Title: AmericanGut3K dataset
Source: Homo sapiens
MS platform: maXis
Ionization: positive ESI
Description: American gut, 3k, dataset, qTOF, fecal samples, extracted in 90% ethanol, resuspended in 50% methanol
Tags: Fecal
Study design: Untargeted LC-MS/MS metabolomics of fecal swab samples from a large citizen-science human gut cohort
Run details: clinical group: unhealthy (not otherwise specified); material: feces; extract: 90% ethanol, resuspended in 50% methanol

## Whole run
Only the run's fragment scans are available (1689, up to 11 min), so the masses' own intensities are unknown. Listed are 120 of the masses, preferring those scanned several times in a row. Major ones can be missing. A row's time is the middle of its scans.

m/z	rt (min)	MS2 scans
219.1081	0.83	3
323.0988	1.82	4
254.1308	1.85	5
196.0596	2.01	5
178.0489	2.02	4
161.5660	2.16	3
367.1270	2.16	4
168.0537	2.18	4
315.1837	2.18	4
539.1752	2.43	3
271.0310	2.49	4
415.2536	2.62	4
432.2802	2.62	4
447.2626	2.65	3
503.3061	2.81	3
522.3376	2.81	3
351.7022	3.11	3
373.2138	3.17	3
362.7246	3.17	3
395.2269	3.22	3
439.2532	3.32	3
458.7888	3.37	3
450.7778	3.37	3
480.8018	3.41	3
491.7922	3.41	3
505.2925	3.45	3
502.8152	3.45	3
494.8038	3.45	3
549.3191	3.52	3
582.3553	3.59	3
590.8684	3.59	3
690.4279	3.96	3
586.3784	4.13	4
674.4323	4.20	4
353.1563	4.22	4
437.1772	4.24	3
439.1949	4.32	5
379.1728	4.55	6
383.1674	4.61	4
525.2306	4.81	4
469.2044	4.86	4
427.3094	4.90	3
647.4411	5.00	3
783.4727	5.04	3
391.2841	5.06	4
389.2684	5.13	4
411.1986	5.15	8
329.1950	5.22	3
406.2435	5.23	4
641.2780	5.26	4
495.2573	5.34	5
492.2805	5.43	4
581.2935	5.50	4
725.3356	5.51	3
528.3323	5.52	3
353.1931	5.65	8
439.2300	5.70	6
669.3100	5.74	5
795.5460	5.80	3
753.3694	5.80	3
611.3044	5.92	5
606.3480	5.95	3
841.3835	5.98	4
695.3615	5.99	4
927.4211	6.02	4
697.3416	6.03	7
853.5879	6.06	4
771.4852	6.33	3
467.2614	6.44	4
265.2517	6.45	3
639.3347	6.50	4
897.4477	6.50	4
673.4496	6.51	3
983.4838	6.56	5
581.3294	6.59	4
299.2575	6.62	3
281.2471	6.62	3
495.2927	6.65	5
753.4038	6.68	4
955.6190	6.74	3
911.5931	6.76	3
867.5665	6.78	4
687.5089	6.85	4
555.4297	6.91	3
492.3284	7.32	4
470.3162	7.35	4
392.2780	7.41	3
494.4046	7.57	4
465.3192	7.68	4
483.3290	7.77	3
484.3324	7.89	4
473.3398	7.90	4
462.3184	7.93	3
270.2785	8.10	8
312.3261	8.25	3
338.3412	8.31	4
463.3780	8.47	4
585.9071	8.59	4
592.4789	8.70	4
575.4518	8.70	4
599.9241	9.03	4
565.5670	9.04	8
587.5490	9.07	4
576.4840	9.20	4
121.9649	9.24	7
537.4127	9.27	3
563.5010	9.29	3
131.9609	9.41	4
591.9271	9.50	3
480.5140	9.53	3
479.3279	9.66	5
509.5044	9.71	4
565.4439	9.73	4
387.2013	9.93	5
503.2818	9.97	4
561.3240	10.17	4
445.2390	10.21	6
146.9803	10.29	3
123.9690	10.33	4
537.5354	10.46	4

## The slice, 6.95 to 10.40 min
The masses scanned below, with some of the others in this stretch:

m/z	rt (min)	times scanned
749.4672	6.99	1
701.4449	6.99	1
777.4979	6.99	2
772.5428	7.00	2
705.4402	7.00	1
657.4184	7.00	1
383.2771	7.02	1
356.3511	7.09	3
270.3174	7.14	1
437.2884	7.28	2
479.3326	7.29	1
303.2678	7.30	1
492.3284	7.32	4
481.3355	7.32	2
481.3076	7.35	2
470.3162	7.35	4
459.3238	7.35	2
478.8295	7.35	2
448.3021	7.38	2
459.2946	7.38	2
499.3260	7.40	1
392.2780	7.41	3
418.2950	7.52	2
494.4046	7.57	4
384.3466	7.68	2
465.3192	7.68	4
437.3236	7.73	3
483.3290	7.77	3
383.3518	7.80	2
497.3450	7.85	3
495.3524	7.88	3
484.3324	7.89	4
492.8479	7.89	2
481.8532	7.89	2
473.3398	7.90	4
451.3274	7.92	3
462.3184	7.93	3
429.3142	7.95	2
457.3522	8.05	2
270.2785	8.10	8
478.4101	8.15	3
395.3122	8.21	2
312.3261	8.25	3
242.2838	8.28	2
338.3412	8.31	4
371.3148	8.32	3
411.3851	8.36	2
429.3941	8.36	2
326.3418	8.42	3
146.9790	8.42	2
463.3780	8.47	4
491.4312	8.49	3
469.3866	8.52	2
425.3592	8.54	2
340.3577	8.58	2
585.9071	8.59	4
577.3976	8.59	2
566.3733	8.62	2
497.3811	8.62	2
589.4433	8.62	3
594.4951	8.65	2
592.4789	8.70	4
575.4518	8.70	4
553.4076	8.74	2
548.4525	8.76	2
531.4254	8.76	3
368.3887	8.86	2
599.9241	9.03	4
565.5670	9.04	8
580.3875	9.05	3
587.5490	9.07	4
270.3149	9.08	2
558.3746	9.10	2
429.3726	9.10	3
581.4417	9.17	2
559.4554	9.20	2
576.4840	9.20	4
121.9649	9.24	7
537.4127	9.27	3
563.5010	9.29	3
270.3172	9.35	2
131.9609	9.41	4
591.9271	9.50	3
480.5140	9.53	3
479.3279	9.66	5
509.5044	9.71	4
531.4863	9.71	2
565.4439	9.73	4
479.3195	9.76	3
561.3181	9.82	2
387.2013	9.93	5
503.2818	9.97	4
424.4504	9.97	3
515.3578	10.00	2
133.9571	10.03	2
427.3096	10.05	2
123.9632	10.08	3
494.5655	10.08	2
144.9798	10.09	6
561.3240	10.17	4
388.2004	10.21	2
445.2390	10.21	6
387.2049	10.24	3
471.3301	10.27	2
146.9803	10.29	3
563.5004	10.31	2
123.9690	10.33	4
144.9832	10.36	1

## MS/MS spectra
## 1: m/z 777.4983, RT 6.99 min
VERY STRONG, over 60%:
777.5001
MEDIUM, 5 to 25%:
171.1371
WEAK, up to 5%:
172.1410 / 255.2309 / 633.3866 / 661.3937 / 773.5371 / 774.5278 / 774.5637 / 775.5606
Best ion formula, uncertain: C38H74NaO14+. This scan alone may not settle the call.

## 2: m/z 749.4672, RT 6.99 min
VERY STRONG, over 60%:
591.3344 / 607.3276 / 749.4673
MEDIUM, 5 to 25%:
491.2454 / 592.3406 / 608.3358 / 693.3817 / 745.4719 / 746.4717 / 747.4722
Best ion formula, uncertain: C36H70NaO14+.
Assigned peaks: 491.2454 = C21H40NaO11+; 591.3344 = C27H52NaO12+; 607.3276 = C27H52NaO13+; 749.4673 = C36H70NaO14+ precursor

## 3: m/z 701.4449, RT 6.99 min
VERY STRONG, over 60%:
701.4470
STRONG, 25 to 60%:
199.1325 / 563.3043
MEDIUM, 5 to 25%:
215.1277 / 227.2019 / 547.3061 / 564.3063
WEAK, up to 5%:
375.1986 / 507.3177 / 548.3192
Ion C35H66NaO12+, likely [M+Na]+ of C35H66O12; structure open. This ion alone may not settle the call.
Assigned peaks: 199.1325 = C11H19O3+; 215.1277 = C11H19O4+; 507.3177 = C25H47O10+; 547.3061 = C25H48NaO11+; 548.3192 = C27H48O11+•; 701.4470 = C35H66NaO12+ precursor

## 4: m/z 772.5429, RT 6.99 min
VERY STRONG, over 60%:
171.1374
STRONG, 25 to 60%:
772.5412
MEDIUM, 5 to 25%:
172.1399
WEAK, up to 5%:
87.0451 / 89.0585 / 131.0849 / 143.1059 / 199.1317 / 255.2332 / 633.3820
[M+NH4]+ of C38H74O14, probably CCCCCCCC(=O)OCCOCCOCCOCCOCCOCCOCCOCCOCCOCCOCCOC(=O)CCCCCCC. Likely class: Glycerolipids.
Chance of each structure for C38H74O14 [M+NH4]+: 0.71 CCCCCCCC(=O)OCCOCCOCCOCCOCCOCCOCCOCCOCCOCCOCCOC(=O)CCCCCCC; 0.06 CCCCCCCC(=O)OCCOCCOCCOCCOCCOCCOCCOCCOCCOCCOCCOC(=O)C(CC)CCCC; 0.04 CCCCC(CC)C(=O)OCCOCCOCCOCCOCCOCCOCCOCCOCCOCCOCCOC(=O)C(CC)CCCC; 0.19 not listed
Assigned peaks: 171.1374 = C10H19O2+ from *CCOC(=O)CCCCCCC; 772.5412 = C38H78NO14+ precursor

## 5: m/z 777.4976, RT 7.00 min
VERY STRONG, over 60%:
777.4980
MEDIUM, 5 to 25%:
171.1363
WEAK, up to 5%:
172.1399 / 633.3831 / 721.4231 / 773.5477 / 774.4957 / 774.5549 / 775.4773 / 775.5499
Elutes with scan 4, and together they fit one molecule, C38H74O14, as [M+NH4]+ there and [M+Na]+ here. So this ion is probably C38H74NaO14+.

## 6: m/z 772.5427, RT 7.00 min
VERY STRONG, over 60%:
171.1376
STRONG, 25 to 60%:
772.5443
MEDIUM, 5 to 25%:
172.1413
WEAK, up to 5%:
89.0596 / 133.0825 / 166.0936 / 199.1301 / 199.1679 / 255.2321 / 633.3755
[M+NH4]+ of C38H74O14; a weak lead is CCCCCCCC(=O)OCCOCCOCCOCCOCCOCCOCCOCCOCCOCCOCCOC(=O)CCCCCCC or something close to it. This scan alone may not settle the call.
Chance of each structure for C38H74O14 [M+NH4]+: 0.23 CCCCCCCC(=O)OCCOCCOCCOCCOCCOCCOCCOCCOCCOCCOCCOC(=O)CCCCCCC; 0.19 CCCCCCCCCC(=O)OCCOCCOCCOCCOCCOCCOCCOCCOCCOCCOCCOC(=O)CCCCC; 0.11 CCCCCCCC(=O)OCCOCCOCCOCCOCCOCCOCCOCCOCCOCCOCCOC(=O)C(CC)CCCC; 0.04 CCCCC(CC)C(=O)OCCOCCOCCOCCOCCOCCOCCOCCOCCOCCOCCOC(=O)C(CC)CCCC; 0.43 not listed
Assigned peaks: 171.1376 = C10H19O2+; 772.5443 = C38H78NO14+ precursor

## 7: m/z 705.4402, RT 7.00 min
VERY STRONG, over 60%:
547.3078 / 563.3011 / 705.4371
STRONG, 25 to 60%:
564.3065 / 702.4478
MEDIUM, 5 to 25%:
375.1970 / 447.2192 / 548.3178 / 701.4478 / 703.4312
Ion C34H66NaO13+, likely [M+Na]+ of C34H66O13; structure open.
Assigned peaks: 447.2192 = C19H36NaO10+; 547.3078 = C25H48NaO11+; 563.3011 = C25H48NaO12+

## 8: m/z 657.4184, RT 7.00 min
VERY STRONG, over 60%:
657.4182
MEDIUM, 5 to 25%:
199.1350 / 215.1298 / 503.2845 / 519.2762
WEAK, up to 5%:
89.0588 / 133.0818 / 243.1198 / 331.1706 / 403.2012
Low-mass fragments fit 89.0588 C4H9O2+. Commonly read as 89.0588 (polyethylene glycol unit), though other structures fit. No confident formula. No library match.

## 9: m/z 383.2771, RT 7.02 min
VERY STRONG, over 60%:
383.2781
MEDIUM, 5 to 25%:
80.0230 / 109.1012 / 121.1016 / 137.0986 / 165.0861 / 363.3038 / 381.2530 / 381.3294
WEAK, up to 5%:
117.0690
Best ion formula, uncertain: C22H39O5+. This scan alone may not settle the call.

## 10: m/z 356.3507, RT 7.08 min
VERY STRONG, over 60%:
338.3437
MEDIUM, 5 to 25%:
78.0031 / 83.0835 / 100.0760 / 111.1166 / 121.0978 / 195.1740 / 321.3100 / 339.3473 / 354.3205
Ion C22H46NO2+, likely [M+H]+ of C22H45NO2; structure open.

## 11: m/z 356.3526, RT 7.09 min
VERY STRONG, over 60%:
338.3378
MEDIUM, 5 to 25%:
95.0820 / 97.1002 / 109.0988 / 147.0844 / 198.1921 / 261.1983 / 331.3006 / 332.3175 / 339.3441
Composition C22H46NO2+; not identified further.

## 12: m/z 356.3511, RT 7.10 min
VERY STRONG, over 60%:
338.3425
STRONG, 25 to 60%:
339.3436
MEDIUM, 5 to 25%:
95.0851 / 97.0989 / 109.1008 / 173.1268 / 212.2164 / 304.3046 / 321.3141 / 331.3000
Ion C22H46NO2+, likely [M+H]+ of C22H45NO2; structure open.
Assigned peaks: 95.0851 = C7H11+; 109.1008 = C8H13+; 321.3141 = C22H41O+ (H2O + NH3 lost); 338.3425 = C22H44NO+ (H2O lost)

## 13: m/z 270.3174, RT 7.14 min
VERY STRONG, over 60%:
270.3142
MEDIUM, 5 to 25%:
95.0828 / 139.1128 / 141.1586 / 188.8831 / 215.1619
Best ion formula, uncertain: C18H40N+. This scan alone may not settle the call.

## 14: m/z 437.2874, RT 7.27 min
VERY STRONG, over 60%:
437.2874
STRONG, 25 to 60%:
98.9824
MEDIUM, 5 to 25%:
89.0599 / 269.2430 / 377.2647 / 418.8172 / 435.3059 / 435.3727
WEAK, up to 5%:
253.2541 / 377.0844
Best ion formula, uncertain: C23H42NaO6+. This scan alone may not settle the call.

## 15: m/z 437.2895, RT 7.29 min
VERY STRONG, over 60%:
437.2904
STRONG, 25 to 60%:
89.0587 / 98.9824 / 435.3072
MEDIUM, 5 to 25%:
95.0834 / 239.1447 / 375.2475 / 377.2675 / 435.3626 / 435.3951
Neutral losses: C2H4O2 to 377.2675. Low-mass fragments fit 89.0587 C4H9O2+. Commonly read as 89.0587 (polyethylene glycol unit), though other structures fit. No confident formula. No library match.

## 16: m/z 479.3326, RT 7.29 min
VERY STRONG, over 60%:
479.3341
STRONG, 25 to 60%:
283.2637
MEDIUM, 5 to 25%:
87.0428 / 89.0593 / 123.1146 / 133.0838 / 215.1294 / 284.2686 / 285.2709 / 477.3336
Low-mass fragments fit 89.0593 C4H9O2+, 87.0428 C4H7O2+. Commonly read as 89.0593 (polyethylene glycol unit), though other structures fit. No confident formula. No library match.

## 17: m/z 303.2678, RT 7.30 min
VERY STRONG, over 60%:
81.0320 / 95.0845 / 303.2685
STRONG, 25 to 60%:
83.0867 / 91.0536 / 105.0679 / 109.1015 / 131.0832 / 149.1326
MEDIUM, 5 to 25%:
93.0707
Best ion formula, uncertain: C21H35O+.

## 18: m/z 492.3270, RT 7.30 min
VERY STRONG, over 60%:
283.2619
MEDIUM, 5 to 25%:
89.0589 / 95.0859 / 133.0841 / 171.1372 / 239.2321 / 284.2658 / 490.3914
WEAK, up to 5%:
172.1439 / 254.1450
Low-mass fragments fit 95.0859 C7H11+, 89.0589 C4H9O2+. No confident formula. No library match.

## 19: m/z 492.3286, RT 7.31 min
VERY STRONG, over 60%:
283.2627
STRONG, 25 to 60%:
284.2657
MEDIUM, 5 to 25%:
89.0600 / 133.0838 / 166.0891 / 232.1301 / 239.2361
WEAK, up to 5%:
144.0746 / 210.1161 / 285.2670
Best ion formula, uncertain: C28H46NO6+. This scan alone may not settle the call.
Assigned peaks: 239.2361 = C16H31O+; 283.2627 = C18H35O2+

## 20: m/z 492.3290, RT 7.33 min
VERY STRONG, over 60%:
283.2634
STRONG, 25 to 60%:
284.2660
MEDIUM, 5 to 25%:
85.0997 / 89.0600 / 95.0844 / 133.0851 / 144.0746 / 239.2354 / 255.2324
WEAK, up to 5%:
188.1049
Best ion formula, uncertain: C28H46NO6+. This scan alone may not settle the call.
Assigned peaks: 95.0844 = C7H11+; 239.2354 = C16H31O+; 255.2324 = C16H31O2+; 283.2634 = C18H35O2+

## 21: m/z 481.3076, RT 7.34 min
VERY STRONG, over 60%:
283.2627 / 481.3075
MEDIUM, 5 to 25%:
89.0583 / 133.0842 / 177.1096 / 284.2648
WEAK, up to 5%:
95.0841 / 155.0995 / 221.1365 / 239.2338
Best ion formula, uncertain: C29H46KO3+. This ion alone may not settle the call.
Assigned peaks: 283.2627 = C18H35O2+; 481.3075 = C29H46KO3+ precursor

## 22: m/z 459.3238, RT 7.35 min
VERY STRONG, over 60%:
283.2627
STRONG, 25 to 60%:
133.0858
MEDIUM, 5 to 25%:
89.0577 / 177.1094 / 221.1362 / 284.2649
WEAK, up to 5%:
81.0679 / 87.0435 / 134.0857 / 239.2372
Best ion formula, uncertain: C27H43N2O4+. This scan alone may not settle the call.
Assigned peaks: 239.2372 = C16H31O+; 283.2627 = C18H35O2+

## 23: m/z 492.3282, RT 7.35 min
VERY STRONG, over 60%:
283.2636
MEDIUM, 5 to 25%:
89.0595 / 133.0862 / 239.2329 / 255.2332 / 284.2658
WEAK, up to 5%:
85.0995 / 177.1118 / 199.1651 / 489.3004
Best ion formula, uncertain: C28H46NO6+. This scan alone may not settle the call.
Assigned peaks: 283.2636 = C18H35O2+

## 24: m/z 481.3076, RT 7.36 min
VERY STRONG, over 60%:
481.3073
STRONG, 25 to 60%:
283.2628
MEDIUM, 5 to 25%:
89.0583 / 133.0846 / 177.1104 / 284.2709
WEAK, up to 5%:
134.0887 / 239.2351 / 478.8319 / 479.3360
Best ion formula, uncertain: C29H46KO3+. This ion alone may not settle the call.
Assigned peaks: 239.2351 = C16H31O+; 283.2628 = C18H35O2+; 481.3073 = C29H46KO3+ precursor

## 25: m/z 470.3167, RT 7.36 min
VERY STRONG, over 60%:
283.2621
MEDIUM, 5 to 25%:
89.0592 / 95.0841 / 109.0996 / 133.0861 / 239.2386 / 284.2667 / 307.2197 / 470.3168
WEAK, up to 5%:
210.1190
Low-mass fragments fit 133.0861 C6H13O3+, 89.0592 C4H9O2+. No confident formula. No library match.

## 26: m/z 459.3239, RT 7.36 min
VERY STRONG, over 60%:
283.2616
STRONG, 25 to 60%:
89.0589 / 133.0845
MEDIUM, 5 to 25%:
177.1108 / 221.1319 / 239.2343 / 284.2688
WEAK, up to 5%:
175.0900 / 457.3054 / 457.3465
Best ion formula, uncertain: C27H43N2O4+. This scan alone may not settle the call.
Assigned peaks: 221.1319 = C17H17+; 283.2616 = C18H35O2+

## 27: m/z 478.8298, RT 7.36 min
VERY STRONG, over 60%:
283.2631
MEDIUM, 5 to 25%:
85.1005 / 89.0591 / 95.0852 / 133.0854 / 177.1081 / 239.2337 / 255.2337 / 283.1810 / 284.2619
Low-mass fragments fit 95.0852 C7H11+, 89.0591 C4H9O2+, 85.1005 C6H13+. Commonly read as 89.0591 (polyethylene glycol unit), though other structures fit. No confident formula. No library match.

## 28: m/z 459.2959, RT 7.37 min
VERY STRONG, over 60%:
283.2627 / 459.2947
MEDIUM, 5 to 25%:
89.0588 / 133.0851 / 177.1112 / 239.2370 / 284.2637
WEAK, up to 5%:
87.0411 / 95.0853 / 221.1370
Best ion formula, uncertain: C24H43O8+. This scan alone may not settle the call.
Assigned peaks: 89.0588 = C4H9O2+; 95.0853 = C7H11+; 133.0851 = C6H13O3+; 221.1370 = C10H21O5+; 239.2370 = C16H31O+; 283.2627 = C18H35O2+; 459.2947 = C24H43O8+ precursor

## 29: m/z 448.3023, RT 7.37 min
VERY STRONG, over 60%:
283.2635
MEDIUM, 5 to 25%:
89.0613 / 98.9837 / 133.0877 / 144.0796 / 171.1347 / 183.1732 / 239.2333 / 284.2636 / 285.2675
Best ion formula, uncertain: C26H42NO5+. This scan alone may not settle the call.
Assigned peaks: 144.0796 = C10H10N+; 183.1732 = C12H23O+; 283.2635 = C18H35O2+

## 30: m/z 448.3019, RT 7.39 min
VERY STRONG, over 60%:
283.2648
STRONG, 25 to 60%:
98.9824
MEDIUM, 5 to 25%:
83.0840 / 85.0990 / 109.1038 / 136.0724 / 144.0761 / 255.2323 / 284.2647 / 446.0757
Low-mass fragments fit 144.0761 C5H10N3O2+. No confident formula. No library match.

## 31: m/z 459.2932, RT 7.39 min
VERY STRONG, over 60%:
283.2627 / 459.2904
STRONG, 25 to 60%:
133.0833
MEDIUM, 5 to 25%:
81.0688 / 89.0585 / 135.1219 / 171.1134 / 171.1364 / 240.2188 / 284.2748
Neutral losses: C6H8O6 to 283.2627. Low-mass fragments fit 89.0585 C4H9O2+. No confident formula. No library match.

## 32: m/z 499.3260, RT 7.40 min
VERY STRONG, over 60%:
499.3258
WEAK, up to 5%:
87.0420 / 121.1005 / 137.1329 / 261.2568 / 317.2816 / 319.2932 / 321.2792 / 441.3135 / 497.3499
Low-mass fragments fit 137.1329 C10H17+, 121.1005 C9H13+. No confident formula. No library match.

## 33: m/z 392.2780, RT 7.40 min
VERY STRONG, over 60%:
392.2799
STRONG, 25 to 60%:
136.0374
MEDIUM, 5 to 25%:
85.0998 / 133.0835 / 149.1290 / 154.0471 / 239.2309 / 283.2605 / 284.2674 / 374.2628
Best ion formula, uncertain: C23H38NO4+. This scan alone may not settle the call.

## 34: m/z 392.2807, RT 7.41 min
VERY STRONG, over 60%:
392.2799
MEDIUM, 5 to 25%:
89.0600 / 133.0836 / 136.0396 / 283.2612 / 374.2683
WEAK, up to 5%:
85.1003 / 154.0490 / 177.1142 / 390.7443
Best ion formula, uncertain: C23H38NO4+.
Assigned peaks: 85.1003 = C6H13+; 136.0396 = C7H6NO2+; 154.0490 = C7H8NO3+; 283.2612 = C18H35O2+; 374.2683 = C23H36NO3+ (H2O lost); 392.2799 = C23H38NO4+ precursor

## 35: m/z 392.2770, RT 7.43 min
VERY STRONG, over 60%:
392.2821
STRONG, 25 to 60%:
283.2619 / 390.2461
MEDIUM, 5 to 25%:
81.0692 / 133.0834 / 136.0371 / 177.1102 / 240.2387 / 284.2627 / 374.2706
Low-mass fragments fit 81.0692 C6H9+. No confident formula. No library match.

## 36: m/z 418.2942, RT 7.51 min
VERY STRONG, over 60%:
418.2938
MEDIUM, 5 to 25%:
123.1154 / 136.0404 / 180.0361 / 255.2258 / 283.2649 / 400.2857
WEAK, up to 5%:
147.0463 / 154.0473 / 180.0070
Composition C25H40NO4+; not identified further. This scan alone may not settle the call.

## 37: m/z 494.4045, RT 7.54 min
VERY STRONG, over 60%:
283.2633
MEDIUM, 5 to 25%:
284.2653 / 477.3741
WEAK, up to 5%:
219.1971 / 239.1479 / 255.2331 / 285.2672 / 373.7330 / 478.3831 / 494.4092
Composition C26H56NO7+; not identified further. Much of the strong signal is not assigned to this ion.

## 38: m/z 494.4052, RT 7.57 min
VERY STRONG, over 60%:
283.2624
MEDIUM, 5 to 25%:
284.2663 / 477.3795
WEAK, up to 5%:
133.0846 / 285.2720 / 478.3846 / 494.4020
Composition C26H56NO7+; not identified further. Much of the strong signal is not assigned to this ion.

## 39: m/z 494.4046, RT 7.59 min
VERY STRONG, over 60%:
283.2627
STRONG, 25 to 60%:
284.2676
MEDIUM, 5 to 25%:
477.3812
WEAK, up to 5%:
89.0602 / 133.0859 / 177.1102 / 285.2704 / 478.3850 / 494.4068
Composition C26H56NO7+; not identified further. Much of the strong signal is not assigned to this ion.

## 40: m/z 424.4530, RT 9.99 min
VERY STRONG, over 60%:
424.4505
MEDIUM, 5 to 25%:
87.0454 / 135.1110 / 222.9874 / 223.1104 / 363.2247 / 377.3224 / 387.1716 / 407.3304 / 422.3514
Best ion formula, uncertain: C28H58NO+. This scan alone may not settle the call.

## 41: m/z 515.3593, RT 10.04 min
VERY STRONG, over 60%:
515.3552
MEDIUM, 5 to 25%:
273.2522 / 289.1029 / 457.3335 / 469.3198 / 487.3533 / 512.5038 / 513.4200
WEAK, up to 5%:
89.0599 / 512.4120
Best ion formula, uncertain: C28H51O8+. This scan alone may not settle the call.

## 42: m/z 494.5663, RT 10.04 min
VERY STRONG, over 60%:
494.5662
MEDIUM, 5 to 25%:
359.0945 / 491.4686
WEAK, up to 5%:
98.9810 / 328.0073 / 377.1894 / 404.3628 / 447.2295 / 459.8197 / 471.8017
Best ion formula, uncertain: C34H72N+. This scan alone may not settle the call.

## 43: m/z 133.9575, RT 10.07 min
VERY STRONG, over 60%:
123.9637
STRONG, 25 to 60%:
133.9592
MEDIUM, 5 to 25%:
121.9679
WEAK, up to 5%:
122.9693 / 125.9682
Reads as inorganic or metal-containing ion.

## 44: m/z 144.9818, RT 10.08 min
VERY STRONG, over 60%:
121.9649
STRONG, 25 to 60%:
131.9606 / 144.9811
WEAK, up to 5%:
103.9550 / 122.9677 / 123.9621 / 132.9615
Reads as inorganic or metal-containing ion.

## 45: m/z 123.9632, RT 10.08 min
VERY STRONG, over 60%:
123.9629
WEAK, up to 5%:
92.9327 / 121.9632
Reads as inorganic or metal-containing ion. This scan alone may not settle the call.

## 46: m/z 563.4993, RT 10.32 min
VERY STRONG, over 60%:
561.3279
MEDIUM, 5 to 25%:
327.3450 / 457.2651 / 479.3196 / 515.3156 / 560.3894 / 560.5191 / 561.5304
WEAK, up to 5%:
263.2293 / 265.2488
Composition C36H67O4+; not identified further. This scan alone may not settle the call. Much of the strong signal is not assigned to this ion.

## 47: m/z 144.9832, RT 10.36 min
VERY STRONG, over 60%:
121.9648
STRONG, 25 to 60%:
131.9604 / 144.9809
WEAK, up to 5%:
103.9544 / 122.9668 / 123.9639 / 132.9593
Reads as inorganic or metal-containing ion.

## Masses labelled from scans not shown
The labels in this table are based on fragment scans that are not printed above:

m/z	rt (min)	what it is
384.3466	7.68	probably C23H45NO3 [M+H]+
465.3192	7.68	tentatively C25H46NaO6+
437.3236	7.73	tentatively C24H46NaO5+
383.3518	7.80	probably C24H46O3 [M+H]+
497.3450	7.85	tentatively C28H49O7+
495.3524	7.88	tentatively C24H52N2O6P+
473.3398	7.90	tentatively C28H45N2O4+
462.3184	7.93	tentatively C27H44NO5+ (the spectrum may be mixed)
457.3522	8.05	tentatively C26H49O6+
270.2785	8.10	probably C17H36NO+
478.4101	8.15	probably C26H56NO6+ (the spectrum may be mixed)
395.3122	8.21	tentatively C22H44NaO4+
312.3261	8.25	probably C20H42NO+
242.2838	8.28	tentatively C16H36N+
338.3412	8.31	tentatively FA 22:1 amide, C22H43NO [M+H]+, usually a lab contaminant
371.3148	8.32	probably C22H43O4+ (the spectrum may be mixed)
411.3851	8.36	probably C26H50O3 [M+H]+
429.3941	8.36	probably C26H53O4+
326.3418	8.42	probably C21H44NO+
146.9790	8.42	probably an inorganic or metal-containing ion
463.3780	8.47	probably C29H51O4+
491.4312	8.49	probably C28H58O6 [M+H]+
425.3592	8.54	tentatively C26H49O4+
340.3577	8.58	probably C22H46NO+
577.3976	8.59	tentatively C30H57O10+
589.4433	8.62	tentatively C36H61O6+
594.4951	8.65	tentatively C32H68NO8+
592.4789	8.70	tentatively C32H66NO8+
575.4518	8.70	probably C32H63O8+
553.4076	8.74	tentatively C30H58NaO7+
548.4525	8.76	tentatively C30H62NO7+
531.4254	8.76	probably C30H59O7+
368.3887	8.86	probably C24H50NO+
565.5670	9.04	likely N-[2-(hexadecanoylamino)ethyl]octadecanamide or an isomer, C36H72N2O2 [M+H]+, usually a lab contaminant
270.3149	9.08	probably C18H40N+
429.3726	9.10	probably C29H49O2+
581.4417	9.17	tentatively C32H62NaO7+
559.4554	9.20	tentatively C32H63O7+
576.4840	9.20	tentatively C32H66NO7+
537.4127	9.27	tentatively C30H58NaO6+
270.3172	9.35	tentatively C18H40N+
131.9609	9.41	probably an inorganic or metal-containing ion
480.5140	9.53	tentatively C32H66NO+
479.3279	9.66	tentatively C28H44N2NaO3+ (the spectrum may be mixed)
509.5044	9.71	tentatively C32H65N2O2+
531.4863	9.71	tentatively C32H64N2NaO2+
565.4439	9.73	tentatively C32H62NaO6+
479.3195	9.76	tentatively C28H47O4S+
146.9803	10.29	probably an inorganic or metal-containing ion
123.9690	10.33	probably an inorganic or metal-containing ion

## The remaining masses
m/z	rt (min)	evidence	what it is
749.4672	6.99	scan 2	tentatively C36H70NaO14+
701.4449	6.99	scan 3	probably C35H66O12 [M+Na]+
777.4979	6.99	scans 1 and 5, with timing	probably [M+Na]+ of the molecule that gives 772.5428 (C38H74O14), usually a lab contaminant
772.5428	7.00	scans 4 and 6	likely CCCCCCCC(=O)OCCOCCOCCOCCOCCOCCOCCOCCOCCOCCOCCOC(=O)CCCCCCC, C38H74O14 [M+NH4]+, usually a lab contaminant
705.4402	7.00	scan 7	probably C34H66O13 [M+Na]+
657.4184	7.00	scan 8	unlabelled
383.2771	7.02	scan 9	tentatively C22H39O5+
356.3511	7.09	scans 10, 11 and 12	probably C22H45NO2 [M+H]+
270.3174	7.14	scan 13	tentatively C18H40N+
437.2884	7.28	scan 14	tentatively C23H42NaO6+
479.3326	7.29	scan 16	unlabelled
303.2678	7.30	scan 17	tentatively C21H35O+
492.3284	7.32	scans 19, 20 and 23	tentatively C28H46NO6+
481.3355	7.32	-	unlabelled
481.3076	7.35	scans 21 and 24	tentatively C29H46KO3+
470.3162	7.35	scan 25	unlabelled
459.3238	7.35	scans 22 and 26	tentatively C27H43N2O4+
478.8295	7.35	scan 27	unlabelled
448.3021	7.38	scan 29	tentatively C26H42NO5+
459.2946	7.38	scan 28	tentatively C24H43O8+
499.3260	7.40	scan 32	unlabelled
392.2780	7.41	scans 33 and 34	tentatively C23H38NO4+
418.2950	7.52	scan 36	probably C25H40NO4+
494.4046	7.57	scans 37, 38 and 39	probably C26H56NO7+ (the spectrum may be mixed)
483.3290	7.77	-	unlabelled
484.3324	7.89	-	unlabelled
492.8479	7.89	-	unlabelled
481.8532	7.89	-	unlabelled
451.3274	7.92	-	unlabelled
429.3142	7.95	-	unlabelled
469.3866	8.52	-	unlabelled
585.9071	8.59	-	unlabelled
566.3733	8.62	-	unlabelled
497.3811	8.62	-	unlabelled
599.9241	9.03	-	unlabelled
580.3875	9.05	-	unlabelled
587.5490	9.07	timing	probably [M+Na]+ of the molecule that gives 565.5670 (likely N-[2-(hexadecanoylamino)ethyl]octadecanamide or an isomer), usually a lab contaminant
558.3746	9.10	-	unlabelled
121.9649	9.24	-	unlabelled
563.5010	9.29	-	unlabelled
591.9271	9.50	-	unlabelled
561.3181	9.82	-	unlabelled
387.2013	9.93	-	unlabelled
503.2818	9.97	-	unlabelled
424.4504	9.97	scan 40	tentatively C28H58NO+
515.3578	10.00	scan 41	tentatively C28H51O8+
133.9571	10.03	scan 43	probably an inorganic or metal-containing ion
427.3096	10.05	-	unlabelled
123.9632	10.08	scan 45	probably an inorganic or metal-containing ion
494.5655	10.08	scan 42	tentatively C34H72N+
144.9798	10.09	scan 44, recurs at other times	probably an inorganic or metal-containing ion (perhaps background, or a peak's tail)
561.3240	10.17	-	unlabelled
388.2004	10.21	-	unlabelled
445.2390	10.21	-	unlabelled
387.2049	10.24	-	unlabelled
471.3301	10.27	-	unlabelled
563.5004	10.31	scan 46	probably C36H67O4+ (the spectrum may be mixed)
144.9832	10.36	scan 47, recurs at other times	probably an inorganic or metal-containing ion (perhaps background, or a peak's tail)

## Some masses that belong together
- At 7.00 min, 2 masses probably come from one molecule, likely CCCCCCCC(=O)OCCOCCOCCOCCOCCOCCOCCOCCOCCOCCOCCOC(=O)CCCCCCC (C38H74O14), usually a lab contaminant: 772.5428 [M+NH4]+ and 777.4979 [M+Na]+.
- At 9.04 min, 2 masses probably come from one molecule, likely N-[2-(hexadecanoylamino)ethyl]octadecanamide or an isomer (C36H72N2O2), usually a lab contaminant: 565.5670 [M+H]+ and 587.5490 [M+Na]+.